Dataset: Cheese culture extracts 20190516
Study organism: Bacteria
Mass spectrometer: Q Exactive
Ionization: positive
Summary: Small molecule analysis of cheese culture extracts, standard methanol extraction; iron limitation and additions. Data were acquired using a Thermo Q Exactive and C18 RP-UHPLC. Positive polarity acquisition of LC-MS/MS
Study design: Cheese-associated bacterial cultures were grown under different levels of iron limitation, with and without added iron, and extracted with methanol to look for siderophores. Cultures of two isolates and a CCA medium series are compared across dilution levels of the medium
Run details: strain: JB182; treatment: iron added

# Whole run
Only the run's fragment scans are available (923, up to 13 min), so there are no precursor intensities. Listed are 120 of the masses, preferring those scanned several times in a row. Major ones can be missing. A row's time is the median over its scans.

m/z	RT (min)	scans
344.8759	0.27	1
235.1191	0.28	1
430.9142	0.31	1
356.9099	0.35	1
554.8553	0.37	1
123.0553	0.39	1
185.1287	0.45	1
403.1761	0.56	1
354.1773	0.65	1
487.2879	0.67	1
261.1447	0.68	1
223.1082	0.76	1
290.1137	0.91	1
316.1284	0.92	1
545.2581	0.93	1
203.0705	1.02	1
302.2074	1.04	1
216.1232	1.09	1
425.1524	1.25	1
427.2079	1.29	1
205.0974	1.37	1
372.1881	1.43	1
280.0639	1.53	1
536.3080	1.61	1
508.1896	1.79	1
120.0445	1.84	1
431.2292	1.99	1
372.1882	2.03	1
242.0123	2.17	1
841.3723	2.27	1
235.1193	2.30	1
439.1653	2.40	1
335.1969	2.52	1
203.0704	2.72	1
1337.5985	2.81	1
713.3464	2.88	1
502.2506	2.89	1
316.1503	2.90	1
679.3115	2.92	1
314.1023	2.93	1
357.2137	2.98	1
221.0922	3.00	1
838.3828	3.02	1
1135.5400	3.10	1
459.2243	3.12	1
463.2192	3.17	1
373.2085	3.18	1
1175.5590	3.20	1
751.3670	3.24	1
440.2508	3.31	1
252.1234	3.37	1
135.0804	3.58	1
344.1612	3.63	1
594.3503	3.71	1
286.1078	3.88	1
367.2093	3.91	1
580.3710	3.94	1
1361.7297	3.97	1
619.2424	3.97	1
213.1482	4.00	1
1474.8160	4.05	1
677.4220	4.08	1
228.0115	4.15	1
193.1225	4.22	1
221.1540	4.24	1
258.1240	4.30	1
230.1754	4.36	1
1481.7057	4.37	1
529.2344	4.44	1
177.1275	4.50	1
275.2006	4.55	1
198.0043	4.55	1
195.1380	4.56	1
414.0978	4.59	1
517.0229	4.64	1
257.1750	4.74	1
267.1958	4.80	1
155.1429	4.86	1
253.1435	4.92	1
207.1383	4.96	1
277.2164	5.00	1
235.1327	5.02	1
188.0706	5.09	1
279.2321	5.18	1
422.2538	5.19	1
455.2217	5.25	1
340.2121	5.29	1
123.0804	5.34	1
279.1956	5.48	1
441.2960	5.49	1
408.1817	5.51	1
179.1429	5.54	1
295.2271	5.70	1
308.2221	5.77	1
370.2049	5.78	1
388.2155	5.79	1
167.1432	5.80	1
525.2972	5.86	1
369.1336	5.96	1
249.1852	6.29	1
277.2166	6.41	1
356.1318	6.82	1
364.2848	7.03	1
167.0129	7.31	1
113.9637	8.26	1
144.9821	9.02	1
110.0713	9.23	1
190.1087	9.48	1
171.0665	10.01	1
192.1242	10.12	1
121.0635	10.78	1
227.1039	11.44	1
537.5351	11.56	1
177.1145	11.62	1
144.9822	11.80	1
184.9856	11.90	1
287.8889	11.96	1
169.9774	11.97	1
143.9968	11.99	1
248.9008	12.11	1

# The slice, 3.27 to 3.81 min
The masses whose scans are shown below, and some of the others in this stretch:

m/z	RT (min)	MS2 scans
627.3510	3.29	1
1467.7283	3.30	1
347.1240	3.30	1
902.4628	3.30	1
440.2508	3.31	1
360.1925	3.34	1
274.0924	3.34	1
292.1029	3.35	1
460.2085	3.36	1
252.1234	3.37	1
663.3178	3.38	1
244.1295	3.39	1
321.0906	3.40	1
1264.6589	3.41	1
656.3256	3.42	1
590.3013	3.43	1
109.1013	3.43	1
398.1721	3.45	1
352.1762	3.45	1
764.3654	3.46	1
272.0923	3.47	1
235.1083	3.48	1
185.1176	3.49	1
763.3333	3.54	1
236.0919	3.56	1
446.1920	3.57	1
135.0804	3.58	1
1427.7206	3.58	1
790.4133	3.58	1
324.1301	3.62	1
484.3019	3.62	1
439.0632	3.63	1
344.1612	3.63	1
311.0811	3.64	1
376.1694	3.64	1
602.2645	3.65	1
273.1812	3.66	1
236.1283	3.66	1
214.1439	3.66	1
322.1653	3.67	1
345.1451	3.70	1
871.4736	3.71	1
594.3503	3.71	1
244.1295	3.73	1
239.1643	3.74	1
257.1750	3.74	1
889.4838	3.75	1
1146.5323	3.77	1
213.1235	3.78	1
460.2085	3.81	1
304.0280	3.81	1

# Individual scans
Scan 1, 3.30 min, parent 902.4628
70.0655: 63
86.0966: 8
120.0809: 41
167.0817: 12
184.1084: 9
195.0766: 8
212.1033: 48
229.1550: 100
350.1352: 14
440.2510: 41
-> Tentatively CCC(C)C(NC(=O)C1CCCN1C(=O)C(CC(N)=O)NC(=O)C1CCCN1C(=O)C(NC(=O)C(CC(=O)O)NC(=O)C(CO)NC(=O)C(N)Cc1ccccc1)C(C)CC)C(=O)O or a related isomer (C42H63N9O13, [M+H]+). Class: Peptidomimetics.
Ranked candidates for C42H63N9O13 [M+H]+:
- CCC(C)C(NC(=O)C1CCCN1C(=O)C(CC(N)=O)NC(=O)C1CCCN1C(=O)C(NC(=O)C(CC(=O)O)NC(=O)C(CO)NC(=O)C(N)Cc1ccccc1)C(C)CC)C(=O)O, p=0.28
- CCC(C)C(NC(=O)C(CC(=O)O)NC(=O)C(CO)NC(=O)C(N)Cc1ccccc1)C(=O)N1CCCC1C(=O)NC(CC(N)=O)C(=O)N1CCCC1C(=O)NC(CC(C)C)C(=O)O (in silico), p=0.03
- other, p=0.69
Peak assignments:
- 229.1550 C11H21N2O3+
- 212.1033 C9H14N3O3+
- 195.0766 C9H11N2O3+
- 184.1084 C8H14N3O2+
- 167.0817 C8H11N2O2+
- 120.0809 C8H10N+
- 86.0966 C5H12N+
- 70.0655 C4H8N+

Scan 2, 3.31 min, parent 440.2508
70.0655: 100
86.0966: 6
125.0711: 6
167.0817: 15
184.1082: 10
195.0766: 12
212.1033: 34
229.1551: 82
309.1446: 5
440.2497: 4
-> By mass alone: 167.0817 C8H11N2O2+, 125.0711 C6H9N2O+, 86.0966 C5H12N+, 70.0655 C4H8N+. Possible markers: 70.0655 (proline immonium). Ranked ion formulas (unconfirmed): C20H34N5O6+ 0.36.

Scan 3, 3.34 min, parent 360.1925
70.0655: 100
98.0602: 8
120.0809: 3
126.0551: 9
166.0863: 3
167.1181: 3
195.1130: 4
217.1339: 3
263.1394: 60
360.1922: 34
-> Tentatively Pro-Pro-Phe, O=C(O)C(Cc1ccccc1)NC(=O)C1CCCN1C(=O)C1CCCN1 or a related isomer (C19H25N3O4, [M+H]+). Class: Polypeptides.
Ranked candidates for C19H25N3O4 [M+H]+:
- Pro-Pro-Phe, O=C(O)C(Cc1ccccc1)NC(=O)C1CCCN1C(=O)C1CCCN1, p=0.46
- Pro-Phe-Pro, O=C(NC(Cc1ccccc1)C(=O)N1CCCC1C(=O)O)C1CCCN1, p=0.04
- other, p=0.50
Peak assignments:
- 360.1922 precursor
- 263.1394 C14H19N2O3+ (C5H7NO lost)
- 195.1130 C10H15N2O2+
- 126.0551 C6H8NO2+
- 98.0602 C5H8NO+
- 70.0655 C4H8N+

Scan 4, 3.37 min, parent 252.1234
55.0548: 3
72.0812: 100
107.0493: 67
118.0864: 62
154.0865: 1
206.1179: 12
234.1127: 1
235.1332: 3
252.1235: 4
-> C13H18NO4+; most likely C13H17NO4 as [M+H]+. No structure assigned. Class: Carboxylic acids and derivatives.
Peak assignments:
- 252.1235 precursor
- 206.1179 C12H16NO2+ (CH2O2 lost)
- 118.0864 C5H12NO2+
- 107.0493 C7H7O+
- 72.0812 C4H10N+

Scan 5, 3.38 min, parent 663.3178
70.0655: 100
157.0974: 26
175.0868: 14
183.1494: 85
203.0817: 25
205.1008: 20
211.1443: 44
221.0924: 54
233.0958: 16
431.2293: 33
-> C31H47N6O8S+; most likely C31H46N6O8S as [M+H]+. No structure assigned. Class: Polypeptides.
Peak assignments:
- 221.0924 C11H13N2O3+
- 211.1443 C11H19N2O2+
- 203.0817 C11H11N2O2+
- 183.1494 C10H19N2O+
- 175.0868 C10H11N2O+
- 157.0974 C7H13N2O2+
- 70.0655 C4H8N+

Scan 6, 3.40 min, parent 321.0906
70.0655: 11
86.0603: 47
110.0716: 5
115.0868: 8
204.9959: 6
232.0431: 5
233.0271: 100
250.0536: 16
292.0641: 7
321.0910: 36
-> Ion C15H17N2O4S+; neutral C15H16N2O4S, RDBE 9; structure open.
Peak assignments:
- 321.0910 precursor
- 292.0641 C14H14NO4S+ (CH3N lost)
- 250.0536 C12H12NO3S+ (C3H5NO lost)
- 233.0271 C12H9O3S+ (C3H8N2O lost)
- 232.0431 C12H10NO2S+ (C3H7NO2 lost)
- 115.0868 C5H11N2O+
- 86.0603 C4H8NO+
- 70.0655 C4H8N+

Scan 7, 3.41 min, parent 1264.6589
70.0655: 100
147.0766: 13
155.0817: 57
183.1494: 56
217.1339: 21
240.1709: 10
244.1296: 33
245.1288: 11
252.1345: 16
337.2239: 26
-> Tentative composition C60H90N13O17+.
Peak assignments:
- 337.2239 C17H29N4O3+
- 252.1345 C12H18N3O3+
- 245.1288 C14H17N2O2+
- 244.1296 C10H18N3O4+
- 240.1709 C12H22N3O2+
- 217.1339 C13H17N2O+
- 183.1494 C10H19N2O+
- 155.0817 C7H11N2O2+
- 147.0766 C5H11N2O3+
- 70.0655 C4H8N+

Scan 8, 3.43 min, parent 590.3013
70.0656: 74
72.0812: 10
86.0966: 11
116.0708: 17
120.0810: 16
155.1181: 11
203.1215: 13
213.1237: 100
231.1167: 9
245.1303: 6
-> C29H44N5O6S+; most likely C29H43N5O6S as [M+H]+. No structure assigned. Class: Polypeptides.
Ranked candidates for C29H43N5O6S [M+H]+:
- CSCCC(NC(=O)C(N)C(C)C)C(=O)NC(Cc1ccccc1)C(=O)N1CCCC1C(=O)N1CCCC1C(=O)O (in silico), p=0.15
- other, p=0.85
Peak assignments:
- 213.1237 C10H17N2O3+
- 203.1215 C9H19N2OS+
- 155.1181 C8H15N2O+
- 120.0810 C8H10N+
- 116.0708 C5H10NO2+
- 86.0966 C5H12N+
- 72.0812 C4H10N+
- 70.0656 C4H8N+

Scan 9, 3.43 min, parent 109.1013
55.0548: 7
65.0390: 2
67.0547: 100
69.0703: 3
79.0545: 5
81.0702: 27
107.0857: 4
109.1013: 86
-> Composition C8H13+; not identified further. Possibly formed in the source.
Peak assignments:
- 109.1013 precursor
- 81.0702 C6H9+ (C2H4 lost)
- 79.0545 C6H7+ (C2H6 lost)
- 67.0547 C5H7+ (C3H6 lost)
- 55.0548 C4H7+ (C4H6 lost)

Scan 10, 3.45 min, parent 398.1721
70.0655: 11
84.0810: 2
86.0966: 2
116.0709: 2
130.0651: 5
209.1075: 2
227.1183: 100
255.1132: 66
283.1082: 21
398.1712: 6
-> C21H24N3O5+; most likely C21H23N3O5 as [M+H]+. No structure assigned. Class: Carboxylic acids and derivatives.
Peak assignments:
- 398.1712 precursor
- 283.1082 C16H15N2O3+
- 255.1132 C15H15N2O2+
- 227.1183 C14H15N2O+
- 130.0651 C9H8N+
- 70.0655 C4H8N+

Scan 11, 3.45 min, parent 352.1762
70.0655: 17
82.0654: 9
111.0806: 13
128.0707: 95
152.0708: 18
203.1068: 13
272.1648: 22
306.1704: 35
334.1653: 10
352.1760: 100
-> Tentative composition C18H26NO6+.
Peak assignments:
- 352.1760 precursor
- 334.1653 C18H24NO5+ (H2O lost)
- 306.1704 C17H24NO4+ (CH2O2 lost)
- 272.1648 C17H22NO2+ (CH4O4 lost)
- 203.1068 C13H15O2+
- 152.0708 C8H10NO2+
- 128.0707 C6H10NO2+
- 111.0806 C7H11O+
- 82.0654 C5H8N+
- 70.0655 C4H8N+

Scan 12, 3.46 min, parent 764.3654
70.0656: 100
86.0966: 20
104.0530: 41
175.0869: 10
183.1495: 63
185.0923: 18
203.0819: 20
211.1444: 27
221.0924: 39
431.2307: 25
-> Tentative composition C35H54N7O10S+. The call may need more than this one scan.
Peak assignments:
- 221.0924 C11H13N2O3+
- 211.1444 C11H19N2O2+
- 203.0819 C11H11N2O2+
- 185.0923 C8H13N2O3+
- 183.1495 C10H19N2O+
- 175.0869 C10H11N2O+
- 104.0530 C4H10NS+
- 86.0966 C5H12N+
- 70.0656 C4H8N+

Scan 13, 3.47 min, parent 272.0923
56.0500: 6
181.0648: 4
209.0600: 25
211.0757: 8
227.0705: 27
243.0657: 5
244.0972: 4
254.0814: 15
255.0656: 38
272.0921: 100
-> Composition C15H14NO4+; not identified further.
Peak assignments:
- 272.0921 precursor
- 255.0656 C15H11O4+ (NH3 lost)
- 254.0814 C15H12NO3+ (H2O lost)
- 244.0972 C14H14NO3+ (CO lost)
- 243.0657 C14H11O4+ (CH3N lost)
- 227.0705 C14H11O3+ (CH3NO lost)
- 211.0757 C14H11O2+ (CH3NO2 lost)
- 209.0600 C14H9O2+ (CH5NO2 lost)
- 181.0648 C13H9O+ (C2H5NO3 lost)
- 56.0500 C3H6N+

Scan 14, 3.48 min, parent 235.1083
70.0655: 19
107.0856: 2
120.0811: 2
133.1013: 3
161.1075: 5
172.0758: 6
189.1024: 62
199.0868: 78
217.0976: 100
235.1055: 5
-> C12H15N2O3+; most likely C12H14N2O3 as [M+H]+. No structure assigned.
Ranked candidates for C12H14N2O3 [M+H]+:
- 2-[(2-oxopiperidin-3-yl)amino]benzoic acid, O=C(O)c1ccccc1NC1CCCNC1=O, p=0.07
- Kleboxymycin, O=C1c2cccc(O)c2NC(O)C2CCCN12, p=0.03
- other, p=0.90
Peak assignments:
- 235.1055 precursor
- 217.0976 C12H13N2O2+ (H2O lost)
- 199.0868 C12H11N2O+ (2 H2O lost)
- 189.1024 C11H13N2O+ (CH2O2 lost)
- 172.0758 C11H10NO+ (CH5NO2 lost)
- 161.1075 C10H13N2+ (C2H2O3 lost)
- 70.0655 C4H8N+

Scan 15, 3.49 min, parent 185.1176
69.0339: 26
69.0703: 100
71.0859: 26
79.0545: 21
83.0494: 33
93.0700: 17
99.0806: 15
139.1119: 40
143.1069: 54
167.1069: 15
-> Composition C10H17O3+; not identified further.
Peak assignments:
- 167.1069 C10H15O2+ (H2O lost)
- 143.1069 C8H15O2+ (C2H2O lost)
- 139.1119 C9H15O+ (CH2O2 lost)
- 99.0806 C6H11O+ (C4H6O2 lost)
- 93.0700 C7H9+ (C3H8O3 lost)
- 83.0494 C5H7O+
- 79.0545 C6H7+
- 71.0859 C5H11+
- 69.0703 C5H9+
- 69.0339 C4H5O+

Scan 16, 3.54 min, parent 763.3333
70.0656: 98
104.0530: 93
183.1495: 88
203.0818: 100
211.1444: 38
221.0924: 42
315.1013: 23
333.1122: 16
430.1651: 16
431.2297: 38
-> By mass alone: 70.0656 C4H8N+. Possible markers: 70.0656 (proline immonium).

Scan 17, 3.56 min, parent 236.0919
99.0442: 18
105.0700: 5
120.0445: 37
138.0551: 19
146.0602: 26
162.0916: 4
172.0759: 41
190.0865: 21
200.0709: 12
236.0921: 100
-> C12H14NO4+; most likely C12H13NO4 as [M+H]+. No structure assigned.
Peak assignments:
- 236.0921 precursor
- 200.0709 C12H10NO2+ (2 H2O lost)
- 190.0865 C11H12NO2+ (CH2O2 lost)
- 172.0759 C11H10NO+ (CH2O2 + H2O lost)
- 162.0916 C10H12NO+ (C2H2O3 lost)
- 146.0602 C9H8NO+ (C3H6O3 lost)
- 138.0551 C7H8NO2+ (C5H6O2 lost)
- 120.0445 C7H6NO+
- 105.0700 C8H9+
- 99.0442 C5H7O2+

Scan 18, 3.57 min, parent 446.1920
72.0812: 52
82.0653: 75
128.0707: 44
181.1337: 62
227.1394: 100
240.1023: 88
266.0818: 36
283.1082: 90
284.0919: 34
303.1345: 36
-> Formula C22H27N3O7 ([M+H]+), rings plus double bonds: 11. No structure assigned.
Peak assignments:
- 303.1345 C16H19N2O4+
- 284.0919 C16H14NO4+
- 283.1082 C16H15N2O3+
- 266.0818 C16H12NO3+
- 240.1023 C15H14NO2+
- 227.1394 C11H19N2O3+
- 181.1337 C10H17N2O+
- 128.0707 C6H10NO2+
- 82.0653 C5H8N+
- 72.0812 C4H10N+

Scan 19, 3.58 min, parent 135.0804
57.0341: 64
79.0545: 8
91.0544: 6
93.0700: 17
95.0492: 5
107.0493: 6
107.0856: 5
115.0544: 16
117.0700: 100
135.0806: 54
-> Level 3: related to the [M+H]+ ion of cinnamaldehyde, O=CC=Cc1ccccc1, with +H2 (+2.0157 Da). Ion C9H11O+, neutral C9H10O. Suggests two more hydrogens (a reduced form). The link is tentative.
Peak assignments:
- 135.0806 precursor
- 117.0700 C9H9+ (H2O lost)
- 107.0856 C8H11+ (CO lost)
- 107.0493 C7H7O+ (C2H4 lost)
- 95.0492 C6H7O+ (C3H4 lost)
- 93.0700 C7H9+ (C2H2O lost)
- 91.0544 C7H7+ (C2H4O lost)
- 79.0545 C6H7+ (C3H4O lost)
- 57.0341 C3H5O+ (C6H6 lost)

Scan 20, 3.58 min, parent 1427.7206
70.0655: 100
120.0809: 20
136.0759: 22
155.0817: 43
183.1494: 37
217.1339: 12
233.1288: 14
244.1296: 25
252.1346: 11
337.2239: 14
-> By mass alone: 155.0817 C7H11N2O2+, 136.0759 C8H10NO+, 120.0809 C8H10N+, 70.0655 C4H8N+. Possible markers: 136.0759 (tyrosine immonium), 120.0809 (phenylalanine immonium), 70.0655 (proline immonium).

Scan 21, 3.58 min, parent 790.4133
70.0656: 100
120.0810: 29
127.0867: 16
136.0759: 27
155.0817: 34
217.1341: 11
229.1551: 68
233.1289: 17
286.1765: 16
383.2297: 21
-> Tentatively CCC(C)C(NC(=O)C1CCCN1C(=O)CNC(=O)C1CCCN1C(=O)C(Cc1ccccc1)NC(=O)C1CCCN1C(=O)C(N)Cc1ccc(O)cc1)C(=O)O or a related isomer (C41H55N7O9, [M+H]+).
Peak assignments:
- 383.2297 C18H31N4O5+
- 286.1765 C13H24N3O4+
- 233.1289 C13H17N2O2+
- 229.1551 C11H21N2O3+
- 217.1341 C13H17N2O+
- 155.0817 C7H11N2O2+
- 136.0759 C8H10NO+
- 127.0867 C6H11N2O+
- 120.0810 C8H10N+
- 70.0656 C4H8N+

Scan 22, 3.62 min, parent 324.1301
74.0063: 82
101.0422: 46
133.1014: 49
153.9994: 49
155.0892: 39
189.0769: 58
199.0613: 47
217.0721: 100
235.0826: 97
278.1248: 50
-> C13H26NO4S2+; most likely C13H25NO4S2 as [M+H]+. No structure assigned. Class: Carboxylic acids and derivatives.
Ranked candidates for C13H25NO4S2 [M+H]+:
- NC(CSSCCCCCCCCCC(=O)O)C(=O)O (in silico), p=0.15
- other, p=0.85
Peak assignments:
- 278.1248 C12H24NO2S2+ (CH2O2 lost)
- 235.0826 C10H19O2S2+ (C3H7NO2 lost)
- 217.0721 C10H17OS2+
- 199.0613 C10H15S2+
- 189.0769 C9H17S2+
- 155.0892 C9H15S+
- 153.9994 C3H8NO2S2+
- 133.1014 C10H13+
- 101.0422 C5H9S+
- 74.0063 C2H4NS+

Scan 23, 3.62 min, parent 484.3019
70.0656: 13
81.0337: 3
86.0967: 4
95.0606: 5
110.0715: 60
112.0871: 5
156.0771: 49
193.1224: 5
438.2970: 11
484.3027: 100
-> Level 3: related to the [M+H]+ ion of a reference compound, CCCCCCCCCCCC(=O)NC(Cc1c[nH]cn1)C(=O)O, with +C6H10O4 (+146.0579 Da). That gives C24H41N3O7 ([M+H]+). The formula is firmer than the structure.
Peak assignments:
- 484.3027 precursor
- 438.2970 C23H40N3O5+ (CH2O2 lost)
- 156.0771 C6H10N3O2+
- 112.0871 C5H10N3+
- 110.0715 C5H8N3+
- 95.0606 C5H7N2+

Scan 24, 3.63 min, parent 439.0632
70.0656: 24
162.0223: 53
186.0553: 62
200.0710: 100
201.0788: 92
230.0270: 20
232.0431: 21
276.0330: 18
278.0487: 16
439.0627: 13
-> Ranked ion formulas (unconfirmed): C18H19N2O7S2+ 0.78. Top candidate: [M+H]+ of C18H18N2O7S2. If C18H19N2O7S2+: fragments: 278.0487 C13H12NO4S+, 276.0330 C13H10NO4S+, 232.0431 C12H10NO2S+, 230.0270 C12H8NO2S+, 200.0710 C12H10NO2+, 186.0553 C11H8NO2+, 162.0223 C5H8NO3S+, 70.0656 C4H8N+.

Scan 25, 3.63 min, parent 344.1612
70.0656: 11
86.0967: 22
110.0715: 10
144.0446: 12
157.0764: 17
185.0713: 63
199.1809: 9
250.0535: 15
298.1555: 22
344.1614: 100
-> Composition C18H22N3O4+; not identified further. Class: Carboxylic acids and derivatives.
Peak assignments:
- 344.1614 precursor
- 298.1555 C17H20N3O2+ (CH2O2 lost)
- 185.0713 C11H9N2O+
- 157.0764 C10H9N2+
- 144.0446 C9H6NO+
- 110.0715 C5H8N3+
- 86.0967 C5H12N+
- 70.0656 C4H8N+

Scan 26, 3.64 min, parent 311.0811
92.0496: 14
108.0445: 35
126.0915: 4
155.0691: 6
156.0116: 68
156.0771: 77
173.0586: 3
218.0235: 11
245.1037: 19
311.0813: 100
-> C12H14N4O4S, seen as [M+H]+. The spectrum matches Sulfadimethoxine, COc1cc(NS(=O)(=O)c2ccc(N)cc2)nc(OC)n1 (MSI level 2). The isomer Sulfadoxine (COc1ncnc(NS(=O)(=O)c2ccc(N)cc2)c1OC) fits about as well. Class: Benzenoids > Benzene and substituted derivatives.
Peak assignments:
- 311.0813 precursor
- 245.1037 C12H13N4O2+ (H2O2S lost)
- 218.0235 C6H8N3O4S+ (C6H7N lost)
- 156.0771 C6H10N3O2+
- 156.0116 C6H6NO2S+
- 108.0445 C6H6NO+
- 92.0496 C6H6N+

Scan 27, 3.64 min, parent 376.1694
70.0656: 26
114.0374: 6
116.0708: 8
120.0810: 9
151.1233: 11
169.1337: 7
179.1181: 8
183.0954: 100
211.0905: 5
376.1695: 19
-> Tentative composition C19H26N3O3S+.
Peak assignments:
- 376.1695 precursor
- 211.0905 C10H15N2OS+
- 183.0954 C9H15N2S+
- 179.1181 C10H15N2O+
- 169.1337 C9H17N2O+
- 151.1233 C9H15N2+
- 120.0810 C8H10N+
- 116.0708 C5H10NO2+
- 114.0374 C5H8NS+
- 70.0656 C4H8N+

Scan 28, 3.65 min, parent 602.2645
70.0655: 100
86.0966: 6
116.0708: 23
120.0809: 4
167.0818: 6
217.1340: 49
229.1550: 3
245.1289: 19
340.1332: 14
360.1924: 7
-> C29H40N5O7S+; most likely C29H39N5O7S as [M+H]+. No structure assigned. Class: Polypeptides.
Ranked candidates for C29H39N5O7S [M+H]+:
- CSCCC(NC(=O)C1CCC(=O)N1)C(=O)N1CCCC1C(=O)NC(Cc1ccccc1)C(=O)N1CCCC1C(=O)O (in silico), p=0.21
- other, p=0.79
Peak assignments:
- 340.1332 C15H22N3O4S+
- 245.1289 C14H17N2O2+
- 217.1340 C13H17N2O+
- 167.0818 C8H11N2O2+
- 120.0809 C8H10N+
- 116.0708 C5H10NO2+
- 86.0966 C5H12N+
- 70.0655 C4H8N+

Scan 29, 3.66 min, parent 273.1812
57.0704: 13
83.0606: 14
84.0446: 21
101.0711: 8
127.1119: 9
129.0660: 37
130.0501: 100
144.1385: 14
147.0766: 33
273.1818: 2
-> Level 2: C13H24N2O4 | [M+H]+ | CCCCCCCC(=O)NC(CCC(N)=O)C(=O)O Stereochemistry is not determined.
Peak assignments:
- 273.1818 precursor
- 147.0766 C5H11N2O3+ (*NC(CCC(N)=O)C(=O)O)
- 144.1385 C8H18NO+ (*NC(=O)CCCCCCC)
- 130.0501 C5H8NO3+ (*C(CCC(N)=O)C(=O)O)
- 129.0660 C5H9N2O2+
- 127.1119 C8H15O+ (*C(=O)CCCCCCC)
- 101.0711 C4H9N2O+
- 84.0446 C4H6NO+
- 83.0606 C4H7N2+
- 57.0704 C4H9+ (*CCCC)

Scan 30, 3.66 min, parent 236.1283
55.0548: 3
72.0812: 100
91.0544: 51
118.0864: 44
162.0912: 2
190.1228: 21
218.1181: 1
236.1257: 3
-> Level 2: C13H17NO3 | [M+H]+ | CC(C)C(NC(=O)Cc1ccccc1)C(=O)O Stereochemistry is not determined.
Peak assignments:
- 236.1257 precursor
- 218.1181 C13H16NO2+ (H2O lost)
- 190.1228 C12H16NO+ (CH2O2 lost)
- 118.0864 C5H12NO2+ (*NC(C(=O)O)C(C)C)
- 91.0544 C7H7+ benzyl/tropylium
- 72.0812 C4H10N+ valine immonium
- 55.0548 C4H7+

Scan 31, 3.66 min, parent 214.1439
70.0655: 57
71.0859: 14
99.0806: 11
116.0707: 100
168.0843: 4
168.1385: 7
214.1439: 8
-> Composition C11H20NO3+; not identified further. Class: Carboxylic acids and derivatives. Possibly formed in the source.
Peak assignments:
- 214.1439 precursor
- 168.1385 C10H18NO+ (CH2O2 lost)
- 116.0707 C5H10NO2+ (C6H10O lost)
- 99.0806 C6H11O+
- 71.0859 C5H11+
- 70.0655 C4H8N+

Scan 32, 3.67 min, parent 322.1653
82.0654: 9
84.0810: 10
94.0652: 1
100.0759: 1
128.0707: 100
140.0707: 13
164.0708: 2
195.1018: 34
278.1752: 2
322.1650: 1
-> Composition C17H24NO5+; not identified further. Class: Carboxylic acids and derivatives.
Peak assignments:
- 322.1650 precursor
- 195.1018 C11H15O3+
- 140.0707 C7H10NO2+
- 128.0707 C6H10NO2+
- 84.0810 C5H10N+
- 82.0654 C5H8N+

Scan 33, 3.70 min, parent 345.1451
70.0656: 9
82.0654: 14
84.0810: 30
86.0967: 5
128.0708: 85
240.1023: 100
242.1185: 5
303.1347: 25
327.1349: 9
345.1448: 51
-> C18H21N2O5+; most likely C18H20N2O5 as [M+H]+. No structure assigned.
Ranked candidates for C18H20N2O5 [M+H]+:
- CC(=O)NC(CCCCNC1=CC(=O)c2ccccc2C1=O)C(=O)O (in silico), p=0.16
- CC(=O)NC(CCCCNC1=CC(=O)C(=O)c2ccccc21)C(=O)O (in silico), p=0.05
- other, p=0.79
Peak assignments:
- 345.1448 precursor
- 327.1349 C18H19N2O4+ (H2O lost)
- 303.1347 C16H19N2O4+ (C2H2O lost)
- 242.1185 C15H16NO2+
- 240.1023 C15H14NO2+
- 128.0708 C6H10NO2+
- 86.0967 C5H12N+
- 84.0810 C5H10N+
- 82.0654 C5H8N+
- 70.0656 C4H8N+

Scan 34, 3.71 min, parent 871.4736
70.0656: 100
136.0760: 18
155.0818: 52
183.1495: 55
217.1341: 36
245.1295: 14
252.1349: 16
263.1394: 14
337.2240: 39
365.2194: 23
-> Tentative composition C46H63N8O9+. Another ion of the same compound would help confirm this.
Peak assignments:
- 337.2240 C17H29N4O3+
- 263.1394 C14H19N2O3+
- 252.1349 C12H18N3O3+
- 245.1295 C14H17N2O2+
- 217.1341 C13H17N2O+
- 183.1495 C10H19N2O+
- 155.0818 C7H11N2O2+
- 136.0760 C8H10NO+
- 70.0656 C4H8N+

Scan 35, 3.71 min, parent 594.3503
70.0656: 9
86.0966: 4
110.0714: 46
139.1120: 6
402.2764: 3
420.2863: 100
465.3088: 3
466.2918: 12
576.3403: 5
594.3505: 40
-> C29H48N5O8+; most likely C29H47N5O8 as [M+H]+. No structure assigned.
Peak assignments:
- 594.3505 precursor
- 576.3403 C29H46N5O7+ (H2O lost)
- 466.2918 C24H40N3O6+
- 420.2863 C23H38N3O4+
- 139.1120 C9H15O+
- 110.0714 C5H8N3+
- 70.0656 C4H8N+

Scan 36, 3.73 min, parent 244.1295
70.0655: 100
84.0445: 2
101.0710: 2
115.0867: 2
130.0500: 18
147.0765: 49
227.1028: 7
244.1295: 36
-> [M+H]+ of C10H17N3O4; probably Pro-Gln, NC(=O)CCC(NC(=O)C1CCCN1)C(=O)O or a near isomer. Class: Carboxylic acids and derivatives.
Peak assignments:
- 244.1295 precursor
- 227.1028 C10H15N2O4+ (NH3 lost)
- 147.0765 C5H11N2O3+ (C5H7NO lost)
- 130.0500 C5H8NO3+
- 70.0655 C4H8N+

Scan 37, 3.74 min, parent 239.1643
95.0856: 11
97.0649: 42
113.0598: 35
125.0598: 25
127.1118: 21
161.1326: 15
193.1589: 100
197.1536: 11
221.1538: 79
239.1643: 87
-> Composition C14H23O3+; not identified further.
Peak assignments:
- 239.1643 precursor
- 221.1538 C14H21O2+ (H2O lost)
- 197.1536 C12H21O2+ (C2H2O lost)
- 193.1589 C13H21O+ (CH2O2 lost)
- 161.1326 C12H17+ (C2H6O3 lost)
- 127.1118 C8H15O+
- 125.0598 C7H9O2+
- 113.0598 C6H9O2+
- 97.0649 C6H9O+
- 95.0856 C7H11+

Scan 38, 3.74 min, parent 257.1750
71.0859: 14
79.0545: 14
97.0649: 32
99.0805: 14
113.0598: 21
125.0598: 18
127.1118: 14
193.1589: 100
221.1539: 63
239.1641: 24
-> Composition C14H25O4+; not identified further.
Peak assignments:
- 239.1641 C14H23O3+ (H2O lost)
- 221.1539 C14H21O2+ (2 H2O lost)
- 193.1589 C13H21O+ (CH2O2 + H2O lost)
- 127.1118 C8H15O+
- 125.0598 C7H9O2+
- 113.0598 C6H9O2+
- 99.0805 C6H11O+
- 97.0649 C6H9O+
- 79.0545 C6H7+
- 71.0859 C5H11+

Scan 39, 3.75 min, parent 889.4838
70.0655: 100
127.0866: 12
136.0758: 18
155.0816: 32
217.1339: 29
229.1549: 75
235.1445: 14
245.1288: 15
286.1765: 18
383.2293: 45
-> Tentatively CCC(C)C(NC(=O)C1CCCN1C(=O)CNC(=O)C1CCCN1C(=O)C(Cc1ccccc1)NC(=O)C1CCCN1C(=O)C(Cc1ccc(O)cc1)NC(=O)C(N)C(C)C)C(=O)O or a related isomer (C46H64N8O10, [M+H]+). Class: Carboxylic acids and derivatives.
Ranked candidates for C46H64N8O10 [M+H]+:
- CCC(C)C(NC(=O)C1CCCN1C(=O)CNC(=O)C1CCCN1C(=O)C(Cc1ccccc1)NC(=O)C1CCCN1C(=O)C(Cc1ccc(O)cc1)NC(=O)C(N)C(C)C)C(=O)O, p=0.23
- CCC(C)C(NC(=O)C1CCCN1C(=O)CNC(=O)C1CCCN1C(=O)C(Cc1ccccc1)NC(=O)C1CCCN1C(=O)C(NC(=O)C(N)Cc1ccc(O)cc1)C(C)C)C(=O)O (in silico), p=0.03
- other, p=0.74
Peak assignments:
- 286.1765 C13H24N3O4+
- 245.1288 C14H17N2O2+
- 235.1445 C13H19N2O2+
- 229.1549 C11H21N2O3+
- 217.1339 C13H17N2O+
- 155.0816 C7H11N2O2+
- 136.0758 C8H10NO+
- 127.0866 C6H11N2O+
- 70.0655 C4H8N+

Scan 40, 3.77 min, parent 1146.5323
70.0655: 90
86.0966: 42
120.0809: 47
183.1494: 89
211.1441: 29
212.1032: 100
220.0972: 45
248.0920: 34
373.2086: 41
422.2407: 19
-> By mass alone: 120.0809 C8H10N+, 86.0966 C5H12N+, 70.0655 C4H8N+. Possible markers: 120.0809 (phenylalanine immonium), 86.0966 (leucine or isoleucine immonium), 70.0655 (proline immonium).

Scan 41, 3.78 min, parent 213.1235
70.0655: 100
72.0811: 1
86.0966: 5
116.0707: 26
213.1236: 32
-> C10H17N2O3+; most likely C10H16N2O3 as [M+H]+. No structure assigned. Class: Carboxylic acids and derivatives.
Ranked candidates for C10H16N2O3 [M+H]+:
- Pro-Pro, O=C(O)C1CCCN1C(=O)C1CCCN1, p=0.36
- other, p=0.64
Peak assignments:
- 213.1236 precursor
- 116.0707 C5H10NO2+ (C5H7NO lost)
- 86.0966 C5H12N+
- 70.0655 C4H8N+

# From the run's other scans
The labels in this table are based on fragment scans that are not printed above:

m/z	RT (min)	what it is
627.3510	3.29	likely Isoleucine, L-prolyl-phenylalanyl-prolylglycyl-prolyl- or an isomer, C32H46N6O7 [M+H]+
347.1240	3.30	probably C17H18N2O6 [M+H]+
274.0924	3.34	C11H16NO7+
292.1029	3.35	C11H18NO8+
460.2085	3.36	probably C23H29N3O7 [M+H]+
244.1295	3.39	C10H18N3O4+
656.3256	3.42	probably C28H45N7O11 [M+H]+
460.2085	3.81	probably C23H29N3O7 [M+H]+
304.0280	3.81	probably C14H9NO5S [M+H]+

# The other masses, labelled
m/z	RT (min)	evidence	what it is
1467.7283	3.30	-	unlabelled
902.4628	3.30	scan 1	tentatively CCC(C)C(NC(=O)C1CCCN1C(=O)C(CC(N)=O)NC(=O)C1CCCN1C(=O)C(NC(=O)C(CC(=O)O)NC(=O)C(CO)NC(=O)C(N)Cc1ccccc1)C(C)CC)C(=O)O or an isomer, C42H63N9O13 [M+H]+
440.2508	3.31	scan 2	unlabelled
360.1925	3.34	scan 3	tentatively Pro-Pro-Phe or an isomer, C19H25N3O4 [M+H]+
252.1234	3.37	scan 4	probably C13H17NO4 [M+H]+
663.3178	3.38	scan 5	probably C31H46N6O8S [M+H]+
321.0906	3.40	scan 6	C15H17N2O4S+
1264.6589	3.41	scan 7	tentatively C60H90N13O17+
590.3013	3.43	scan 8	probably C29H43N5O6S [M+H]+
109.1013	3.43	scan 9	C8H13+
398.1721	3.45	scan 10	probably C21H23N3O5 [M+H]+
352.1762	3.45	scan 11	tentatively C18H26NO6+
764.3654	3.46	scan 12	tentatively C35H54N7O10S+
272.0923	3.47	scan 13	C15H14NO4+
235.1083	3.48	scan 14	probably C12H14N2O3 [M+H]+
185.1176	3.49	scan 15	C10H17O3+
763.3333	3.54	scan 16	unlabelled
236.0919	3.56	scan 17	probably C12H13NO4 [M+H]+
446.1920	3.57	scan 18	probably C22H27N3O7 [M+H]+
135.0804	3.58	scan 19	probably C9H10O [M+H]+
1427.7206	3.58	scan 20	unlabelled
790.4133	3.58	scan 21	tentatively CCC(C)C(NC(=O)C1CCCN1C(=O)CNC(=O)C1CCCN1C(=O)C(Cc1ccccc1)NC(=O)C1CCCN1C(=O)C(N)Cc1ccc(O)cc1)C(=O)O or an isomer, C41H55N7O9 [M+H]+
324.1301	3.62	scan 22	probably C13H25NO4S2 [M+H]+
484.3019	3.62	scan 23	probably C24H41N3O7 [M+H]+
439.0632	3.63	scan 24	unlabelled
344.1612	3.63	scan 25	C18H22N3O4+
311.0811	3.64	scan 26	putatively Sulfadimethoxine or an isomer, C12H14N4O4S [M+H]+, often an added standard
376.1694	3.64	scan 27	tentatively C19H26N3O3S+
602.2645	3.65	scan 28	probably C29H39N5O7S [M+H]+
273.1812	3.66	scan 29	putatively CCCCCCCC(=O)NC(CCC(N)=O)C(=O)O, C13H24N2O4 [M+H]+
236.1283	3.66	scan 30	putatively CC(C)C(NC(=O)Cc1ccccc1)C(=O)O, C13H17NO3 [M+H]+
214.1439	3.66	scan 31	C11H20NO3+
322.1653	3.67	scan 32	C17H24NO5+
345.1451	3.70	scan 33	probably C18H20N2O5 [M+H]+
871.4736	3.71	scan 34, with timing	probably [M+H-H2O]+ of the molecule that gives 889.4838 (C46H64N8O10)
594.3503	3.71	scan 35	probably C29H47N5O8 [M+H]+
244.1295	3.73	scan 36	likely Pro-Gln or an isomer, C10H17N3O4 [M+H]+
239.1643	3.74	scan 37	C14H23O3+
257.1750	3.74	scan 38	C14H25O4+
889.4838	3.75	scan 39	tentatively CCC(C)C(NC(=O)C1CCCN1C(=O)CNC(=O)C1CCCN1C(=O)C(Cc1ccccc1)NC(=O)C1CCCN1C(=O)C(Cc1ccc(O)cc1)NC(=O)C(N)C(C)C)C(=O)O or an isomer, C46H64N8O10 [M+H]+
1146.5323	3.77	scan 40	unlabelled
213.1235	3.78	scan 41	probably C10H16N2O3 [M+H]+

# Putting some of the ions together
- At 3.75 min, 2 masses probably come from one molecule, tentatively CCC(C)C(NC(=O)C1CCCN1C(=O)CNC(=O)C1CCCN1C(=O)C(Cc1ccccc1)NC(=O)C1CCCN1C(=O)C(Cc1ccc(O)cc1)NC(=O)C(N)C(C)C)C(=O)O or an isomer (C46H64N8O10): 889.4838 [M+H]+ and 871.4736 [M+H-H2O]+.